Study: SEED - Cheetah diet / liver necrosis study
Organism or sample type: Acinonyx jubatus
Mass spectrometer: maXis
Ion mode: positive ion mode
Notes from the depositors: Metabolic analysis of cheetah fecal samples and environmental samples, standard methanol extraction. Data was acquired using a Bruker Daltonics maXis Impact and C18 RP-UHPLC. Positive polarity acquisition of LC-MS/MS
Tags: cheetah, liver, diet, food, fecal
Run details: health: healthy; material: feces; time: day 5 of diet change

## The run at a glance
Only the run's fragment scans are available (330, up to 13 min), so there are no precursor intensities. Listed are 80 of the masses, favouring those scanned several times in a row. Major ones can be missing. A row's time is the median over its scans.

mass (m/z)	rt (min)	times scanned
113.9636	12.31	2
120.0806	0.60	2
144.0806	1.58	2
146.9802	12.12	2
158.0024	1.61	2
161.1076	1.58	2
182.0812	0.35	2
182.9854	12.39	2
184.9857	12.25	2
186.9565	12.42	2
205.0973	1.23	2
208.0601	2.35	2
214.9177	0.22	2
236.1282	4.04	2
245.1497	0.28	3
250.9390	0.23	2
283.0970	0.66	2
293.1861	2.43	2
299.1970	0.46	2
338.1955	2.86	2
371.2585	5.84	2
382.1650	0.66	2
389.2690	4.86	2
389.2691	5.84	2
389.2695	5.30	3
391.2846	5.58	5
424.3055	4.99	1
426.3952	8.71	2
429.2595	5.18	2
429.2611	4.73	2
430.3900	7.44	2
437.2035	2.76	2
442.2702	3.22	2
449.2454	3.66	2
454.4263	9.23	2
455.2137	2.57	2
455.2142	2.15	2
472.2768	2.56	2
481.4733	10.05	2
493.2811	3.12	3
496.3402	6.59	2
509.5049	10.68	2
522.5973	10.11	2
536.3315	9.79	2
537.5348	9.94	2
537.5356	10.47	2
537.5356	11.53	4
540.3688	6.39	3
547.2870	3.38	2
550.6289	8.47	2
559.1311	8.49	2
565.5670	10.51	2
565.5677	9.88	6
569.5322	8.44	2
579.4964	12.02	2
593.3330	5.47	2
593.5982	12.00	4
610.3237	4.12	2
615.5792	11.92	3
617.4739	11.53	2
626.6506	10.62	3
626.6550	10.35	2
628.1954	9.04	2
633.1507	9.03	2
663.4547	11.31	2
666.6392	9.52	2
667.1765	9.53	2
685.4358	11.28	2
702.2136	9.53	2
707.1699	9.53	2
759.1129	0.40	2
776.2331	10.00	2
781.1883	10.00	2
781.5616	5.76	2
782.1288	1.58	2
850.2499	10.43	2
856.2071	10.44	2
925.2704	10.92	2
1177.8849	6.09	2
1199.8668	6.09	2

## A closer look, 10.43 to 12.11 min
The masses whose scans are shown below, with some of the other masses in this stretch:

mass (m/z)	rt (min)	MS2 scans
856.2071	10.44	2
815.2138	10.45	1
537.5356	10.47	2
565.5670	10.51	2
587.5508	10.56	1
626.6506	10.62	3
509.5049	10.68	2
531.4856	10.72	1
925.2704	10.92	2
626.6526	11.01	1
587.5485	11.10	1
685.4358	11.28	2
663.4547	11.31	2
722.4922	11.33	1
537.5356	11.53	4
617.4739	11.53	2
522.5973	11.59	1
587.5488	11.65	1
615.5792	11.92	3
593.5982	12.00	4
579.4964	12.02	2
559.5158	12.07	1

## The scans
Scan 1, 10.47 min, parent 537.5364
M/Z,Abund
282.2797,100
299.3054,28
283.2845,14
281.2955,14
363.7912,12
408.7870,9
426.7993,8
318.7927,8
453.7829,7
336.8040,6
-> [M+H]+ of C34H68N2O2; a weak lead is N-[2-(hexadecanoylamino)ethyl]hexadecanamide, CCCCCCCCCCCCCCCC(=O)NCCNC(=O)CCCCCCCCCCCCCCC or something close to it. Likely class: Fatty Acyls.
Annotated peaks:
  299.3054 C18H39N2O+
  282.2797 C18H36NO+
  281.2955 C18H37N2+

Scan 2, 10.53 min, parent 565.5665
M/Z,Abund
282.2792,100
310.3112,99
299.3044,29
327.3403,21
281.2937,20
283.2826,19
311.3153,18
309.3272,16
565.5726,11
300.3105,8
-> Likely N-[2-(hexadecanoylamino)ethyl]octadecanamide, CCCCCCCCCCCCCCCCCC(=O)NCCNC(=O)CCCCCCCCCCCCCCC or a close isomer (C36H72N2O2, [M+H]+). Likely class: Fatty Acyls.
Annotated peaks:
  565.5726 C36H73N2O2+ precursor
  310.3112 C20H40NO+
  309.3272 C20H41N2+
  282.2792 C18H36NO+

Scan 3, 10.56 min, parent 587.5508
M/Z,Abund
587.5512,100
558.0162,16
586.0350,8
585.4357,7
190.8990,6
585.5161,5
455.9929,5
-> Comes out with scan 2, and the two masses fit one molecule, C36H72N2O2, as [M+H]+ there and [M+Na]+ here. So this ion is probably C36H72N2NaO2+.

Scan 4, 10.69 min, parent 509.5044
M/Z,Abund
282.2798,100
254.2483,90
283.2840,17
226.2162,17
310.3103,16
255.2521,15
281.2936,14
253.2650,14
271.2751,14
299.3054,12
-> [M+H]+ of C32H64N2O2; a weak lead is N-[2-(tetradecanoylamino)ethyl]hexadecanamide, CCCCCCCCCCCCCCCC(=O)NCCNC(=O)CCCCCCCCCCCCC or something close to it. Likely class: Fatty Acyls.
Annotated peaks:
  310.3103 C20H40NO+
  299.3054 C18H39N2O+
  282.2798 C18H36NO+
  271.2751 C16H35N2O+
  254.2483 C16H32NO+
  226.2162 C14H28NO+

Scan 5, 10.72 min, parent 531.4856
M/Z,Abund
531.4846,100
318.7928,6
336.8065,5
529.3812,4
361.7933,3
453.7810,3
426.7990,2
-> Comes out with scan 4, and the two masses fit one molecule, C32H64N2O2, as [M+H]+ there and [M+Na]+ here. The ion is then C32H64N2NaO2+.

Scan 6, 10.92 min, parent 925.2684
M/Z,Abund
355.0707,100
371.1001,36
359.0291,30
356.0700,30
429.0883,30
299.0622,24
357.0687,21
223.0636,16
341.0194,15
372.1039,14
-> Reads as siloxane background ion.

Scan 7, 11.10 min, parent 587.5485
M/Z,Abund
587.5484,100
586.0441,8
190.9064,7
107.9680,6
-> Reads as inorganic or metal-containing ion. This scan alone may not settle the call.

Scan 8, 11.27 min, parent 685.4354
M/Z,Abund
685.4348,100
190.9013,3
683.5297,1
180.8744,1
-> Reads as siloxane background ion. This scan alone may not settle the call.

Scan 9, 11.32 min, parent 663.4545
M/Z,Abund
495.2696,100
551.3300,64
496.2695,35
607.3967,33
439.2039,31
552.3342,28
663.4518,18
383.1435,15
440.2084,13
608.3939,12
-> Ion formula probably C42H64O4P+. This ion alone may not settle the call.

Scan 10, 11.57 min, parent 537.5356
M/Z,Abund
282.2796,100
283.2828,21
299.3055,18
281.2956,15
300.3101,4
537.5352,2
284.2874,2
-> [M+H]+ of C34H68N2O2; a weak lead is N-[2-(hexadecanoylamino)ethyl]hexadecanamide, CCCCCCCCCCCCCCCC(=O)NCCNC(=O)CCCCCCCCCCCCCCC or something close to it.
Annotated peaks:
  537.5352 C34H69N2O2+ precursor
  299.3055 C18H39N2O+
  282.2796 C18H36NO+
  281.2956 C18H37N2+

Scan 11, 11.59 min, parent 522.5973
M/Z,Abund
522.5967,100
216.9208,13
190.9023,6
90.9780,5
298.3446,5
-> Ion formula probably C36H76N+.

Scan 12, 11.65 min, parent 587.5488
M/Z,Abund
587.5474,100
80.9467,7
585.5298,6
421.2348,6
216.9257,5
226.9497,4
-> Reads as inorganic or metal-containing ion.

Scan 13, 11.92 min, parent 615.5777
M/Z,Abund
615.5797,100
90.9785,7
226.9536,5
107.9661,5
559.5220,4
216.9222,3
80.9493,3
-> The ion is C38H76N2NaO2+. This ion alone may not settle the call.

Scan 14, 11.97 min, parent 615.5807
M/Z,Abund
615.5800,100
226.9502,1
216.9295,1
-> Reads as inorganic or metal-containing ion. This scan alone may not settle the call.

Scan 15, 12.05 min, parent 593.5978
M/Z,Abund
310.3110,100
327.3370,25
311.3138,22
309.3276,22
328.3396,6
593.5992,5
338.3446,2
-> Likely CCCCCCCCCCCCCCCCCC(=O)NCCNC(=O)CCCCCCCCCCCCCCCCC or a close isomer (C38H76N2O2, [M+H]+). Likely class: Fatty Acyls.
Annotated peaks:
  593.5992 C38H77N2O2+ precursor
  327.3370 C20H43N2O+
  310.3110 C20H40NO+
  309.3276 C20H41N2+

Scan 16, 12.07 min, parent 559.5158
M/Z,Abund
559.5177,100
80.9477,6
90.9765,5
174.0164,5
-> Reads as inorganic or metal-containing ion. This scan alone may not settle the call.

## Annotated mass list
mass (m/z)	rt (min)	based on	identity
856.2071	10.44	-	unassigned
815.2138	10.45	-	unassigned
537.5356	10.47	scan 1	tentatively N-[2-(hexadecanoylamino)ethyl]hexadecanamide or an isomer, C34H68N2O2 [M+H]+, usually a lab contaminant
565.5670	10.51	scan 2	likely N-[2-(hexadecanoylamino)ethyl]octadecanamide or an isomer, C36H72N2O2 [M+H]+, usually a lab contaminant
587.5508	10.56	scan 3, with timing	probably [M+Na]+ of the molecule that gives 565.5670 (likely N-[2-(hexadecanoylamino)ethyl]octadecanamide or an isomer), usually a lab contaminant
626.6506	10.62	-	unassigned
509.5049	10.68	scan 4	tentatively N-[2-(tetradecanoylamino)ethyl]hexadecanamide or an isomer, C32H64N2O2 [M+H]+, usually a lab contaminant
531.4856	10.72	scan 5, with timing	probably [M+Na]+ of the molecule that gives 509.5049 (C32H64N2O2), usually a lab contaminant
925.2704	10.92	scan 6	probably a siloxane background ion
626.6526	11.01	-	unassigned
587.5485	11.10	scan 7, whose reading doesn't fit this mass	unassigned
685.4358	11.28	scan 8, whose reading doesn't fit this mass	unassigned
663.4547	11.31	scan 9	tentatively C42H64O4P+
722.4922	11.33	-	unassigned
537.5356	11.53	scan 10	tentatively N-[2-(hexadecanoylamino)ethyl]hexadecanamide or an isomer, C34H68N2O2 [M+H]+, usually a lab contaminant
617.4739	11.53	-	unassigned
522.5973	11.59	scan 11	tentatively C36H76N+
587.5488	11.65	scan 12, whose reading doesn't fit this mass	unassigned
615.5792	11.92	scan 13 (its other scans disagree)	probably C38H76N2NaO2+
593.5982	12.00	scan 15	likely CCCCCCCCCCCCCCCCCC(=O)NCCNC(=O)CCCCCCCCCCCCCCCCC or an isomer, C38H76N2O2 [M+H]+, usually a lab contaminant
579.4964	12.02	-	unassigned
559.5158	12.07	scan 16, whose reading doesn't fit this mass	unassigned

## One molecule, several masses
- At 10.51 min, 2 masses probably come from one molecule, likely N-[2-(hexadecanoylamino)ethyl]octadecanamide or an isomer (C36H72N2O2), usually a lab contaminant: 565.5670 [M+H]+ and 587.5508 [M+Na]+.
- At 10.68 min, 2 masses probably come from one molecule, tentatively N-[2-(tetradecanoylamino)ethyl]hexadecanamide or an isomer (C32H64N2O2), usually a lab contaminant: 509.5049 [M+H]+ and 531.4856 [M+Na]+.